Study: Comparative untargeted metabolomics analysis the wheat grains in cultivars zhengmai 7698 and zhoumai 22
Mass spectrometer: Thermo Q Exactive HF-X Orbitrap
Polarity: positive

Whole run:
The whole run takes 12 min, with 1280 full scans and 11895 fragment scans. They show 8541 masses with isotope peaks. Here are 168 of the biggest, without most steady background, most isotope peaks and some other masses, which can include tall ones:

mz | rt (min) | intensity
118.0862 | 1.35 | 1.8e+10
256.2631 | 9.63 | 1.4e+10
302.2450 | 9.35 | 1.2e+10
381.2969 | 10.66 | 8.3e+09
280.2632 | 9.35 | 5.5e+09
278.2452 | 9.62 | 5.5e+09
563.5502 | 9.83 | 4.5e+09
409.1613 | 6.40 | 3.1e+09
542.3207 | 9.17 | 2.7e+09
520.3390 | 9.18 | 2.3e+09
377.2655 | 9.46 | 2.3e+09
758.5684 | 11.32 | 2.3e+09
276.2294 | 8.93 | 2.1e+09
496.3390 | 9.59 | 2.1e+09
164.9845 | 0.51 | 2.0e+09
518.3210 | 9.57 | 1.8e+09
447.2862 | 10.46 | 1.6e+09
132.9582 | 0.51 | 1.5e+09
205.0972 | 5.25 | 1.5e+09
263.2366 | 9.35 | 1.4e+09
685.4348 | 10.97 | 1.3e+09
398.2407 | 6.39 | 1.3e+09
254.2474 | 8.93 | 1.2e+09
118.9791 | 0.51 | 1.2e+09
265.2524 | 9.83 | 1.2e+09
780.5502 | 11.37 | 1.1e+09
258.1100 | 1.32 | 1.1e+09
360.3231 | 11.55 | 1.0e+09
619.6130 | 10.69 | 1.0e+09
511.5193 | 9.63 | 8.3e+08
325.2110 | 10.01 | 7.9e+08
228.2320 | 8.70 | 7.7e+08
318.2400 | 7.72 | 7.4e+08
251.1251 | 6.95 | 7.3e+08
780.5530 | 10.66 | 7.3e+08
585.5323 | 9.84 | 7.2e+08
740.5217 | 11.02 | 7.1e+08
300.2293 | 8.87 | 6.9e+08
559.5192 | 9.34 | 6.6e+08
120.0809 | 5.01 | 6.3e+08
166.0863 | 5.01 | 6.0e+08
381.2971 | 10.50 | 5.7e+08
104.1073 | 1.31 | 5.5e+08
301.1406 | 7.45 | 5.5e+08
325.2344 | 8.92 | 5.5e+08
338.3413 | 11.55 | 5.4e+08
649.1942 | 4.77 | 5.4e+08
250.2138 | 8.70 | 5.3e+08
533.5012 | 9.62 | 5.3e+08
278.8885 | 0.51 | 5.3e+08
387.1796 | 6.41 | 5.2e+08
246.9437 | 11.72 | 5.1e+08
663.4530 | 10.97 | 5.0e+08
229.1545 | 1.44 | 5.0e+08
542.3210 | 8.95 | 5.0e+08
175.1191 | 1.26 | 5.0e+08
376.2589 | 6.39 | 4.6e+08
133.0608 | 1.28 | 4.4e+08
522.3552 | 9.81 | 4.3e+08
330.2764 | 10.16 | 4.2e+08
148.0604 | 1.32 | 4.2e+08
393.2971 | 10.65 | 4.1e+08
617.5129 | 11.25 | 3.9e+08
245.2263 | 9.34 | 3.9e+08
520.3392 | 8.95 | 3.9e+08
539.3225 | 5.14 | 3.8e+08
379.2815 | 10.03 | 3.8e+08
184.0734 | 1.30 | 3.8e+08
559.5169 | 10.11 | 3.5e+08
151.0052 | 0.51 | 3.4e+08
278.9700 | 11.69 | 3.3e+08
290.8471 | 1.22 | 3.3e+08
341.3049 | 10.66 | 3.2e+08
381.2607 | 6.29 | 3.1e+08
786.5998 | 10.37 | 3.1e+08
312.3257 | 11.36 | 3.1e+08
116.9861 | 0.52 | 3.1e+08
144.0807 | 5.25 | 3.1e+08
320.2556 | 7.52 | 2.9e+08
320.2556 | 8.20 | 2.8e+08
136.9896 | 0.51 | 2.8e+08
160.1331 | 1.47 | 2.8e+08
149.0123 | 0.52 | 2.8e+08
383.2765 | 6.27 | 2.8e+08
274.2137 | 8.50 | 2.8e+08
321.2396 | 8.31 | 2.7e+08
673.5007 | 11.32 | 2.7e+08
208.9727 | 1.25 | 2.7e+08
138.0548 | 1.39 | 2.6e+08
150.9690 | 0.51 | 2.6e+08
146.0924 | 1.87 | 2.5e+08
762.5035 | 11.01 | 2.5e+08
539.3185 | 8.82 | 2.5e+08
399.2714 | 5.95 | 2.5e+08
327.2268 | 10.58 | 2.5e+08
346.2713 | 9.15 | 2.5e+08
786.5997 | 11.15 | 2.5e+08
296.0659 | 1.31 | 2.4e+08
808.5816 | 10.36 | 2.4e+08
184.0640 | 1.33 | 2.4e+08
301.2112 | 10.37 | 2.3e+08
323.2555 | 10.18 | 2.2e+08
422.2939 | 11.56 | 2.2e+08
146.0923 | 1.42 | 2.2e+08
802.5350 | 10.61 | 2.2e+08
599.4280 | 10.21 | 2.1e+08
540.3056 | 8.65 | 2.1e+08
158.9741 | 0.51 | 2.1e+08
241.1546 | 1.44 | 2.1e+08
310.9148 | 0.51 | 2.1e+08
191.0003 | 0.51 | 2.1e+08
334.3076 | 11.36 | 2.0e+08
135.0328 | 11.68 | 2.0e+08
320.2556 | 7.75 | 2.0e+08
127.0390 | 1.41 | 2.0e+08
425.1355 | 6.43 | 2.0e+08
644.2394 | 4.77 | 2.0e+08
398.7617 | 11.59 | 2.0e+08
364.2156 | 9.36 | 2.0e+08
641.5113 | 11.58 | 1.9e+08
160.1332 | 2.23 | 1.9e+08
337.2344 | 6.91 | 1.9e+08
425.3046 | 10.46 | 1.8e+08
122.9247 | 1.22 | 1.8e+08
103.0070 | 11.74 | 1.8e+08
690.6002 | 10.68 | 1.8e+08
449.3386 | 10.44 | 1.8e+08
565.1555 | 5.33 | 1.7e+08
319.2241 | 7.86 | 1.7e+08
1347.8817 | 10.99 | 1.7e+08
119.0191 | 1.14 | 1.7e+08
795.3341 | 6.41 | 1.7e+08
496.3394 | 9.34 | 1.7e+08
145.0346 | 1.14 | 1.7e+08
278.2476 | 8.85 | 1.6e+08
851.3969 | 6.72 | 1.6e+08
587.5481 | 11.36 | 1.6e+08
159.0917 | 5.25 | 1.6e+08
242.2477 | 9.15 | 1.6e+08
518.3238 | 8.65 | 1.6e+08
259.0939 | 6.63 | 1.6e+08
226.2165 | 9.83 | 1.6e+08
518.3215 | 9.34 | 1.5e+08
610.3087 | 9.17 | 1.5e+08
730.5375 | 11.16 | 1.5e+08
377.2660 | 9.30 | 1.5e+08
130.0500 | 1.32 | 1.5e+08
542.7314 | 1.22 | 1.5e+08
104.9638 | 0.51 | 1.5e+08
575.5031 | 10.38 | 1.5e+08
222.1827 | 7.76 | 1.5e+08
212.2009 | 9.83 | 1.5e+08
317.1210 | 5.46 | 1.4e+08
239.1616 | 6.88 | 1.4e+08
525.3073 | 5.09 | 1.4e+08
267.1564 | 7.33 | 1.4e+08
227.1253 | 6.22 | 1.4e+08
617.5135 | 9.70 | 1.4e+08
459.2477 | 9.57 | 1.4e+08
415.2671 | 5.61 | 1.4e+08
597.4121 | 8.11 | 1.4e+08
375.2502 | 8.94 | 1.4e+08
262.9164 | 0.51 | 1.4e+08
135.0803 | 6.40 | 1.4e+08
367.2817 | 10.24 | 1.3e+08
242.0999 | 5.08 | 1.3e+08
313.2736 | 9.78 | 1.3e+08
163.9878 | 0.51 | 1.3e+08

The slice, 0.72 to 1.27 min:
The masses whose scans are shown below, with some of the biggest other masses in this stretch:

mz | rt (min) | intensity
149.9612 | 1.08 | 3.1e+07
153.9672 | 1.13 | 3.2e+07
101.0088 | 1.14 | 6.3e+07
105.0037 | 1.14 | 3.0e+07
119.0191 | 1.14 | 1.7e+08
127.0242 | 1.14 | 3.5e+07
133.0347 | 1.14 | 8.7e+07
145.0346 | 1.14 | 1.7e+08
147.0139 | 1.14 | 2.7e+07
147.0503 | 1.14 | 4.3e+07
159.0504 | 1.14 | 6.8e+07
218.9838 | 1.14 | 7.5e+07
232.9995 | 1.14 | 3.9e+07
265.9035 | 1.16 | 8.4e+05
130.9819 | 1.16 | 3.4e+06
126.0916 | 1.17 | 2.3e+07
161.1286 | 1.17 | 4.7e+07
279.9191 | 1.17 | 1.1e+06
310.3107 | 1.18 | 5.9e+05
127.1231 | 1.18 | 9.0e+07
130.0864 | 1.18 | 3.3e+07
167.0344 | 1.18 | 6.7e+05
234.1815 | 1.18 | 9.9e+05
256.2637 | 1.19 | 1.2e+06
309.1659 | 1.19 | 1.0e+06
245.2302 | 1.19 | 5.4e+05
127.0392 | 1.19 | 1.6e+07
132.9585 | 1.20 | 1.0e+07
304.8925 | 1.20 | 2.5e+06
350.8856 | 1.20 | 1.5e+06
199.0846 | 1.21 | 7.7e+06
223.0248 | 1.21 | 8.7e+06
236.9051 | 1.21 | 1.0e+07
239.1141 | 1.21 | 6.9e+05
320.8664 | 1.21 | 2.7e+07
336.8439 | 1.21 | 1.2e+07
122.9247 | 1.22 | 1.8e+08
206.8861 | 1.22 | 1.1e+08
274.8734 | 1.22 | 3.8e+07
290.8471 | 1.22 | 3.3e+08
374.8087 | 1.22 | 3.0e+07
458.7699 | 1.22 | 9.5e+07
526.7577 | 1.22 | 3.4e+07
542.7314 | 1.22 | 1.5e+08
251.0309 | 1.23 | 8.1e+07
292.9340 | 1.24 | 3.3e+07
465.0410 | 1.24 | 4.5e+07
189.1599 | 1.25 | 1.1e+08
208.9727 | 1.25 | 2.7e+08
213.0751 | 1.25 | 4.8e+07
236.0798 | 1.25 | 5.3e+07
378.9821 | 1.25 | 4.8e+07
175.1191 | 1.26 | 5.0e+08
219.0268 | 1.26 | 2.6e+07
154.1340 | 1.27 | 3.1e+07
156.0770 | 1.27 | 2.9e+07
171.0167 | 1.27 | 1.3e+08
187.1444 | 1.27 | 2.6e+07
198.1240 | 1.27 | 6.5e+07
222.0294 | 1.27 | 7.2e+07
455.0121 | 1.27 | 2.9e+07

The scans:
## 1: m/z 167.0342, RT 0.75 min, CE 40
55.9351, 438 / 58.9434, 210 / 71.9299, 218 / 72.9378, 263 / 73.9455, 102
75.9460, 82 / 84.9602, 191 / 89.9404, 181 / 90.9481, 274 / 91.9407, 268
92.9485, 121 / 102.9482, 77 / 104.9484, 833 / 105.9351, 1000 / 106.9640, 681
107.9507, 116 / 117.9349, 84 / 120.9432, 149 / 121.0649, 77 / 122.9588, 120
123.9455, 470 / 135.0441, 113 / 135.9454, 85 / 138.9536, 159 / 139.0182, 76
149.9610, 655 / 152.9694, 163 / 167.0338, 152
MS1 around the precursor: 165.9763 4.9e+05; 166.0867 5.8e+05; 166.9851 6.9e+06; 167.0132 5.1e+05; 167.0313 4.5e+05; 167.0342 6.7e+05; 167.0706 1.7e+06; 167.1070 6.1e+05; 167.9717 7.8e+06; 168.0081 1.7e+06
Reads as inorganic or metal-containing ion. (p = 0.80) The spectrum may be mixed.

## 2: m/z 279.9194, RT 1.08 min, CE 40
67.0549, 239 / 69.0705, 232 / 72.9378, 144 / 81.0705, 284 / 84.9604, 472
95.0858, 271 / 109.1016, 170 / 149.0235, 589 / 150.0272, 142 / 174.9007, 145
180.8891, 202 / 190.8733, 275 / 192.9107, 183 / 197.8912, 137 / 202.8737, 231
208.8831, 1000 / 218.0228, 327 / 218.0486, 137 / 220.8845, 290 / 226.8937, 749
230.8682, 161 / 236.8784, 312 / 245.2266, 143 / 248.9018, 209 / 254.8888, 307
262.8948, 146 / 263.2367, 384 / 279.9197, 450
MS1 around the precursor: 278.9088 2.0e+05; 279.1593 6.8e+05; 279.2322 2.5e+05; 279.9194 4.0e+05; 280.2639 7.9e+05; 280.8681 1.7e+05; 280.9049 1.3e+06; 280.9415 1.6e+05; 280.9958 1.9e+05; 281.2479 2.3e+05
Reads as inorganic or metal-containing ion. This scan alone may not settle the call. (p = 0.78) The spectrum may be mixed.

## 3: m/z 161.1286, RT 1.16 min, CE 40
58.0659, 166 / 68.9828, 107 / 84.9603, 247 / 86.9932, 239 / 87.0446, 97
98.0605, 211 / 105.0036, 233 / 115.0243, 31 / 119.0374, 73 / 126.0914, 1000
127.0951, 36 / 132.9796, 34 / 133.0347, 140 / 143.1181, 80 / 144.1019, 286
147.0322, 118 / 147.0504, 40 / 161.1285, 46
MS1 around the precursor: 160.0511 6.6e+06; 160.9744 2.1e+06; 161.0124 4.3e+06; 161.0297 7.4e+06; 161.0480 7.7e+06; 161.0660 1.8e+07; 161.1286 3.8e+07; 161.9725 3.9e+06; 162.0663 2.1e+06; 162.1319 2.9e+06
Composition C7H17N2O2+; not identified further. (p = 1.00).
Peaks:
- 58.0659 = C3H8N+
- 87.0446 = C4H7O2+ (C3H10N2 lost)
- 98.0605 = C5H8NO+
- 126.0914 = C7H12NO+ (H2O + NH3 lost)
- 143.1181 = C7H15N2O+ (H2O lost)
- 144.1019 = C7H14NO2+ (NH3 lost)
- 161.1285 = C7H17N2O2+ precursor

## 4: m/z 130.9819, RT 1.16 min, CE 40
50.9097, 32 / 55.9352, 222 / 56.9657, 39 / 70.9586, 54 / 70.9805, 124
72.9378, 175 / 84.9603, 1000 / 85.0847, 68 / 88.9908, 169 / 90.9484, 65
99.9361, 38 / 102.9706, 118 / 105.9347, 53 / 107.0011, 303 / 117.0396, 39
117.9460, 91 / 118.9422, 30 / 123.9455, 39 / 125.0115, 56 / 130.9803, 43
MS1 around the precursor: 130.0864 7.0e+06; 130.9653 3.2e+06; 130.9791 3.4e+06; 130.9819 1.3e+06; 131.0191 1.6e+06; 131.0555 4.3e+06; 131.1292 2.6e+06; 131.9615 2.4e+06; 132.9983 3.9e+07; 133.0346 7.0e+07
Reads as inorganic or metal-containing ion. (p = 0.80) The spectrum may be mixed.

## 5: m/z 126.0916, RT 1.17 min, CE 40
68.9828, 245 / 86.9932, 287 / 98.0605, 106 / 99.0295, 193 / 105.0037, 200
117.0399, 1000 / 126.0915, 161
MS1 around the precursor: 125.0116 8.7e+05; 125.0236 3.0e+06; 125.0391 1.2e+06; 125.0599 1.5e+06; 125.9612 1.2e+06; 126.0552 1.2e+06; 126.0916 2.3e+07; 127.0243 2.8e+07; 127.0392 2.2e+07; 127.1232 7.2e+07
Ion formula probably C7H12NO+. This scan alone may not settle the call. Some main peaks are unassigned, so the spectrum may be mixed.

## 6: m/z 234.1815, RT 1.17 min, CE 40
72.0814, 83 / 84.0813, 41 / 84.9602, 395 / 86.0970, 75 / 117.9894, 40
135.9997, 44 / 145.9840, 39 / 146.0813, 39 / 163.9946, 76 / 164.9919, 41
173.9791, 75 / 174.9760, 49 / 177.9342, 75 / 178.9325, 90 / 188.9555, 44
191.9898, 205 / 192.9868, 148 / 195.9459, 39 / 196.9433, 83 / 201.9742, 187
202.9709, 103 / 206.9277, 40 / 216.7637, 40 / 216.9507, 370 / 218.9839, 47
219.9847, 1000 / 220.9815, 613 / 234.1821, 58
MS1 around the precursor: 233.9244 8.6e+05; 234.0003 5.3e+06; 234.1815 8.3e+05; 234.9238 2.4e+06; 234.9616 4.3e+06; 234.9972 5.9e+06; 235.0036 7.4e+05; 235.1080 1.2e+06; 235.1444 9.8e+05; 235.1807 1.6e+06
Ion formula probably C10H24N3O3+. The call may need more than this one scan. Some main peaks are unassigned, so the spectrum may be mixed. The spectrum may be mixed.

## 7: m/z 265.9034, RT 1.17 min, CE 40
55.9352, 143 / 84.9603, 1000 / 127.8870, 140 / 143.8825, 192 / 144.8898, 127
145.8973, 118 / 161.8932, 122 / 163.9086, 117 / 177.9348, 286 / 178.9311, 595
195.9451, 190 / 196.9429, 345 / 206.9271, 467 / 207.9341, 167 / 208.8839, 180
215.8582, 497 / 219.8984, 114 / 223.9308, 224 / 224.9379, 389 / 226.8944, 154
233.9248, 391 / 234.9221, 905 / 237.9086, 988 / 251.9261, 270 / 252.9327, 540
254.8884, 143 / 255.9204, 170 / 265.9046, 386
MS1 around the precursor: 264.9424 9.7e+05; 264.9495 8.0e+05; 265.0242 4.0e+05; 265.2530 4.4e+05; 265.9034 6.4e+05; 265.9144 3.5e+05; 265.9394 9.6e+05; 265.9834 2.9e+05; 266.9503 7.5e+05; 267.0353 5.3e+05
Reads as inorganic or metal-containing ion. (p = 0.80) The spectrum may be mixed.

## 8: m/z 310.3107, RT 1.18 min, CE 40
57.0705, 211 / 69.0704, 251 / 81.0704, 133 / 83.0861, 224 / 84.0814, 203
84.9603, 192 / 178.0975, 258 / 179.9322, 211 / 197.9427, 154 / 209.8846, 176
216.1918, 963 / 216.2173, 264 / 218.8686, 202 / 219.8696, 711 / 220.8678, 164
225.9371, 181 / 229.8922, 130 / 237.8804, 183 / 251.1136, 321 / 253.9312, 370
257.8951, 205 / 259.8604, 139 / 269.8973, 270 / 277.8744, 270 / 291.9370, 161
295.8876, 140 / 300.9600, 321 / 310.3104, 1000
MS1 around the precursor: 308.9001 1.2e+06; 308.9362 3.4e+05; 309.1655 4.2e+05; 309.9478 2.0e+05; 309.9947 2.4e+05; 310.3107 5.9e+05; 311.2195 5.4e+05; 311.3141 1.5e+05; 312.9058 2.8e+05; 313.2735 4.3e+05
Ion formula probably C20H40NO+. The call may need more than this one scan. Some main peaks are unassigned, so the spectrum may be mixed.

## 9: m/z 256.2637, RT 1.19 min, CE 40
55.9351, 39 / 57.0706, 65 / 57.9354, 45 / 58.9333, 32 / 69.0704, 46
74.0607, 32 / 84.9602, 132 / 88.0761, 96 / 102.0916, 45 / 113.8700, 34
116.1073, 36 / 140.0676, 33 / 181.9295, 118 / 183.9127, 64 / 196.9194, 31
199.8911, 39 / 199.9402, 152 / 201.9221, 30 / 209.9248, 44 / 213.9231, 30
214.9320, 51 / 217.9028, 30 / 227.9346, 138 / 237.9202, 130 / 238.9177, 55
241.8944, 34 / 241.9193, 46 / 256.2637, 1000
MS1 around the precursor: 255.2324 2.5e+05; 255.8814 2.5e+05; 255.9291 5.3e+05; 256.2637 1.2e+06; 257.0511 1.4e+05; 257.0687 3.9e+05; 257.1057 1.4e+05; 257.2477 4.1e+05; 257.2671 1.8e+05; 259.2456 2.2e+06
Ion formula probably C16H34NO+. This scan alone may not settle the call.

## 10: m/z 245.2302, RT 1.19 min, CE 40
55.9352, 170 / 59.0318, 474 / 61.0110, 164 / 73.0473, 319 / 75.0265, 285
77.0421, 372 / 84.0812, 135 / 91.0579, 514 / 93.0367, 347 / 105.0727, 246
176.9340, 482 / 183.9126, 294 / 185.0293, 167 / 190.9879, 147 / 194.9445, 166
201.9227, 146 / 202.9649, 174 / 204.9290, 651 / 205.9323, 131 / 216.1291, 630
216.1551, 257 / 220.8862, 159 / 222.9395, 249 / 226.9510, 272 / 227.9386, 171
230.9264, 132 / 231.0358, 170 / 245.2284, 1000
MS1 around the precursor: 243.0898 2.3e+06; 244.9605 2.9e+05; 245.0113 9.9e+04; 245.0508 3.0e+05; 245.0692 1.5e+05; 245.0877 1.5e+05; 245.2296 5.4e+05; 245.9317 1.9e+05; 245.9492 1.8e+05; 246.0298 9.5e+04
No formula scored well. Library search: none. The spectrum may be mixed.

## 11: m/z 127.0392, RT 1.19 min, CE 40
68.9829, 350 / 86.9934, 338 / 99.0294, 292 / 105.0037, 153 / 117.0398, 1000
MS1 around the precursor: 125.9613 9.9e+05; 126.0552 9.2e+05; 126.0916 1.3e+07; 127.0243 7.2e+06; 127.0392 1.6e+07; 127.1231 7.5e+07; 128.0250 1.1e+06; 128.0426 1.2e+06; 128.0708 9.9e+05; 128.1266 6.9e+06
Ion formula probably C6H7O3+. This ion alone may not settle the call. Some main peaks are unassigned, so the spectrum may be mixed. The spectrum may be mixed.

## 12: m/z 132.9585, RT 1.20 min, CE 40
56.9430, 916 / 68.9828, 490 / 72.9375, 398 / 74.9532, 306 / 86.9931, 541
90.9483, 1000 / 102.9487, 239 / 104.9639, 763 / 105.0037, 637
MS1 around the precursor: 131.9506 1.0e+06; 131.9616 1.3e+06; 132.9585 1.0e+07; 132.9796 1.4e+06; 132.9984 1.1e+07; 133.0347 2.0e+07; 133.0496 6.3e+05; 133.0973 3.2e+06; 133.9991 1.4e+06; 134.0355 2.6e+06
Reads as inorganic or metal-containing ion. (p = 0.80) The spectrum may be mixed.

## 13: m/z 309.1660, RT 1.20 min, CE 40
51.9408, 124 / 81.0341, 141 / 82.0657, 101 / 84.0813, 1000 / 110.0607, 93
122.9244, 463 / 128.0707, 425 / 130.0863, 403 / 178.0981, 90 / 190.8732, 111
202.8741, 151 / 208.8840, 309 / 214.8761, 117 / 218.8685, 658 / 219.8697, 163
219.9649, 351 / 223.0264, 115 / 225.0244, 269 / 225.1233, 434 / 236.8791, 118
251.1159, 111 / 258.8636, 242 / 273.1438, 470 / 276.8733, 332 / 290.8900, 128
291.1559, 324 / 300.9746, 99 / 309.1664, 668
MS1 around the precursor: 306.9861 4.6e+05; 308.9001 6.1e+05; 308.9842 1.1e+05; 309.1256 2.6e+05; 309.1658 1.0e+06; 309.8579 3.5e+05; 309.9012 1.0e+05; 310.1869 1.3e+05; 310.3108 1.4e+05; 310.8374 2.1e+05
Likely formula C12H24N2O7 ([M+H]+, ion C12H25N2O7+). The spectrum may be mixed.

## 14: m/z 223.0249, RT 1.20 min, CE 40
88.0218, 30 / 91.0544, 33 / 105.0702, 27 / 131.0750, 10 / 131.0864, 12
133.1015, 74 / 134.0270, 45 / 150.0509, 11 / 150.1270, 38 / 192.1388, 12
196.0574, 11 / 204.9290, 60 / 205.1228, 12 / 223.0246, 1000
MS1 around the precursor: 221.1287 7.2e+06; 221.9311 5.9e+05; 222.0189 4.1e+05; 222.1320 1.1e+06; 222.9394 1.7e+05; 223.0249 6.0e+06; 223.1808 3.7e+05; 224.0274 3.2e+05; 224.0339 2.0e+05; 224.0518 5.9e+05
Small ions: 91.0544 C7H7+. Often a marker: 91.0544 (benzyl or tropylium); isomers are possible. No formula scored well. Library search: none.

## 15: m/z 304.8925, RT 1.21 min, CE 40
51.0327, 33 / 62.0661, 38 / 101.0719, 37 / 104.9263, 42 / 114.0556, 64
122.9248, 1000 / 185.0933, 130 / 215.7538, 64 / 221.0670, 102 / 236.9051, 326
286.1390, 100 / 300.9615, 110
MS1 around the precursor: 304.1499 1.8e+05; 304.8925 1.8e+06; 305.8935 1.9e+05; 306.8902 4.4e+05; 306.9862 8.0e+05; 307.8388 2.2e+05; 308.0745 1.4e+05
Reads as inorganic or metal-containing ion. (p = 0.80)

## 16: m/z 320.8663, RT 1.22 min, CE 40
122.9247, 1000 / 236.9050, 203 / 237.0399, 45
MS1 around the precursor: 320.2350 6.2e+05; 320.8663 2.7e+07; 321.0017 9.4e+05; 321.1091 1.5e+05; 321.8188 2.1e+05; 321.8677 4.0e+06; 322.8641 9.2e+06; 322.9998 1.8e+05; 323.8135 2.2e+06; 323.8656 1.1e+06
Reads as inorganic or metal-containing ion. (p = 0.80)

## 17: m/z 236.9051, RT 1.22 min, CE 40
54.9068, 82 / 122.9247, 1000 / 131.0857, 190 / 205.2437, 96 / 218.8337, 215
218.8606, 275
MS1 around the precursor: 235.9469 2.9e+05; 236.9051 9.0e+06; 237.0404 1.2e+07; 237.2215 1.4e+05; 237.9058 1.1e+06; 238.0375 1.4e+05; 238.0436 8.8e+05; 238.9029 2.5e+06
Reads as inorganic or metal-containing ion. (p = 0.65) The spectrum may be mixed.

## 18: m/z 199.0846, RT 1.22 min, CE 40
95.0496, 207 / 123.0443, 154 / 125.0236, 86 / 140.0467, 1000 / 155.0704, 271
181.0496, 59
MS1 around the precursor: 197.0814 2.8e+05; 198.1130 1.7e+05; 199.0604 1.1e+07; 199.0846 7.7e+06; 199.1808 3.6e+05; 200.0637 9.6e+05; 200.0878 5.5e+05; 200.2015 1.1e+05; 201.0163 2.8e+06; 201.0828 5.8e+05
Likely formula C7H16N2O2 ([M+K]+, ion C7H16KN2O2+). This ion alone may not settle the call. (p = 0.88) The spectrum may be mixed.
Peaks:
- 95.0496 = C6H7O+
- 140.0467 = C5H11KNO+ (C2H5NO lost)

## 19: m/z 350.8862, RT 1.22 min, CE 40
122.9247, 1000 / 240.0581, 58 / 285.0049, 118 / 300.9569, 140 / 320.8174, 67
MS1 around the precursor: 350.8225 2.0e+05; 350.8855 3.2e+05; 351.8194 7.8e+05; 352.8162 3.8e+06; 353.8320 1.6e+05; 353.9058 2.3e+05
Reads as inorganic or metal-containing ion. (p = 0.65)

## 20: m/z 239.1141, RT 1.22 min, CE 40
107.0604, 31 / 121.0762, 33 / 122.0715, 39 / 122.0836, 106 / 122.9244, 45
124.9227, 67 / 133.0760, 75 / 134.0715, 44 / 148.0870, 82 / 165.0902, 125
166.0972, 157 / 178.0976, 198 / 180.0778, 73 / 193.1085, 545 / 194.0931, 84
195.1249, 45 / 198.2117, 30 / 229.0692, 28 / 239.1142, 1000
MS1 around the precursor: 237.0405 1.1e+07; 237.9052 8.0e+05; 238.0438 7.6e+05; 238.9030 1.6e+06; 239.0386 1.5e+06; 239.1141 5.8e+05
Likely formula C10H14N4O3 ([M+H]+, ion C10H15N4O3+). (p = 0.87) Class: Carboxylic acids and derivatives. The spectrum may be mixed.
Peaks:
- 107.0604 = C6H7N2+
- 121.0762 = C7H9N2+
- 122.0715 = C6H8N3+
- 122.0836 = C7H10N2+•
- 133.0760 = C8H9N2+
- 134.0715 = C7H8N3+
- 148.0870 = C8H10N3+ (C2H5NO3 lost)
- 165.0902 = C8H11N3O+•
- 166.0972 = C8H12N3O+ (C2H3NO2 lost)
- 178.0976 = C9H12N3O+ (CH3NO2 lost)
- 180.0778 = C8H10N3O2+ (C2H5NO lost)
- 193.1085 = C9H13N4O+ (CH2O2 lost)
- 194.0931 = C9H12N3O2+ (CH3NO lost)
- 195.1249 = C9H15N4O+ (CO2 lost)
- 239.1142 = C10H15N4O3+ precursor

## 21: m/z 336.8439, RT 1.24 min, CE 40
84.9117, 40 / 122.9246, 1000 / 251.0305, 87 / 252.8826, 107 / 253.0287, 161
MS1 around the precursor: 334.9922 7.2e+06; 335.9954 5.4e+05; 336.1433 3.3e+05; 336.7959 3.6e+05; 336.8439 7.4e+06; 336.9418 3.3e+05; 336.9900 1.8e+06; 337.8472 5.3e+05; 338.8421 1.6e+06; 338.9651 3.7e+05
Reads as inorganic or metal-containing ion. (p = 0.80)

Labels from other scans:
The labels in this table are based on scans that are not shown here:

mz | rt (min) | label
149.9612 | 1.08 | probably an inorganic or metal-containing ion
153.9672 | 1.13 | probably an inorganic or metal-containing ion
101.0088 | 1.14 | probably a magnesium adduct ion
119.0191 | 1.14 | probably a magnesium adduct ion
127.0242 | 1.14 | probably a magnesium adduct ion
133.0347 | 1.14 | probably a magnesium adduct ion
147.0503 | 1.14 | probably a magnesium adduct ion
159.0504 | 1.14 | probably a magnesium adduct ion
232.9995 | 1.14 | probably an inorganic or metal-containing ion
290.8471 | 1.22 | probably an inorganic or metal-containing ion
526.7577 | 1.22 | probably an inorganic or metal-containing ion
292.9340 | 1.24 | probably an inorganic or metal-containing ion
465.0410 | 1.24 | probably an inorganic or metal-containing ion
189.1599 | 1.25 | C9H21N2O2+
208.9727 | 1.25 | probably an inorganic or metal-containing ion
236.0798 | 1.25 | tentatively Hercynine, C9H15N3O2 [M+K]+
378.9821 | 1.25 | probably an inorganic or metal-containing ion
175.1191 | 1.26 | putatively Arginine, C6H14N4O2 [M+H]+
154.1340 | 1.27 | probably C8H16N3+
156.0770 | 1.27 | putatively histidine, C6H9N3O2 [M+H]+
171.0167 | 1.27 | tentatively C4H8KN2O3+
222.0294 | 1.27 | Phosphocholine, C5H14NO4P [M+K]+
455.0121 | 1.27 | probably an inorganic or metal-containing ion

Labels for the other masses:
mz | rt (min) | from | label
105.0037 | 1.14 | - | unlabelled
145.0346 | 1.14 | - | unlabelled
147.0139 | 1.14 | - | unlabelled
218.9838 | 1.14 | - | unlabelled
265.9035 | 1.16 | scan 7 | probably an inorganic or metal-containing ion
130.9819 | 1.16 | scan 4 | probably an inorganic or metal-containing ion
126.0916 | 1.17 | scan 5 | tentatively C7H12NO+ (the spectrum may be mixed)
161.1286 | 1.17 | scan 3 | C7H17N2O2+
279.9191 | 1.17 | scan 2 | probably an inorganic or metal-containing ion
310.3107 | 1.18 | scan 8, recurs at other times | tentatively C20H40NO+ (the spectrum may be mixed) (perhaps background, or a peak's tail)
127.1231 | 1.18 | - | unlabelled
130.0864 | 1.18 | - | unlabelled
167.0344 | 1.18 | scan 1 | probably an inorganic or metal-containing ion
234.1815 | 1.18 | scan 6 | tentatively C10H24N3O3+ (the spectrum may be mixed)
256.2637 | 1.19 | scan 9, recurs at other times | tentatively C16H34NO+ (perhaps background, or a peak's tail)
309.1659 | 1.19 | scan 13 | probably C12H24N2O7 [M+H]+ (the spectrum may be mixed)
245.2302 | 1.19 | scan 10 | unlabelled
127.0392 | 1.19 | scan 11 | tentatively C6H7O3+ (the spectrum may be mixed)
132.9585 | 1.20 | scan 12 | probably an inorganic or metal-containing ion
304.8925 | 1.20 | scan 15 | probably an inorganic or metal-containing ion
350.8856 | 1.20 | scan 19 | probably an inorganic or metal-containing ion
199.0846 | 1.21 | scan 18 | probably C7H16N2O2 [M+K]+ (the spectrum may be mixed)
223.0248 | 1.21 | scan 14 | unlabelled
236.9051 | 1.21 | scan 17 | probably an inorganic or metal-containing ion
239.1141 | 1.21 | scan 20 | probably C10H14N4O3 [M+H]+ (the spectrum may be mixed)
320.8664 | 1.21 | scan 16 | probably an inorganic or metal-containing ion
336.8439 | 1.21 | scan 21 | probably an inorganic or metal-containing ion
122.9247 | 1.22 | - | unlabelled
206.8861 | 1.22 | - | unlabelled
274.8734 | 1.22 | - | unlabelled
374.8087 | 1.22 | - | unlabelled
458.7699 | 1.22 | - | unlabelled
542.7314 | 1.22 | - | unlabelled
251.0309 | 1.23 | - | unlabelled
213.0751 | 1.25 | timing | probably [M+K]+ of the molecule that gives 175.1191 (putatively Arginine)
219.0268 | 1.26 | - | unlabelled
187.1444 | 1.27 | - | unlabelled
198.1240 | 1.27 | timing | probably [M+H]+ of the molecule that gives 236.0798 (tentatively Hercynine)

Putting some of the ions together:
- At 1.25 min, 2 masses probably come from one molecule, tentatively Hercynine (C9H15N3O2): 236.0798 [M+K]+ and 198.1240 [M+H]+.
- At 1.26 min, 2 masses probably come from one molecule, putatively Arginine (C6H14N4O2): 175.1191 [M+H]+ and 213.0751 [M+K]+.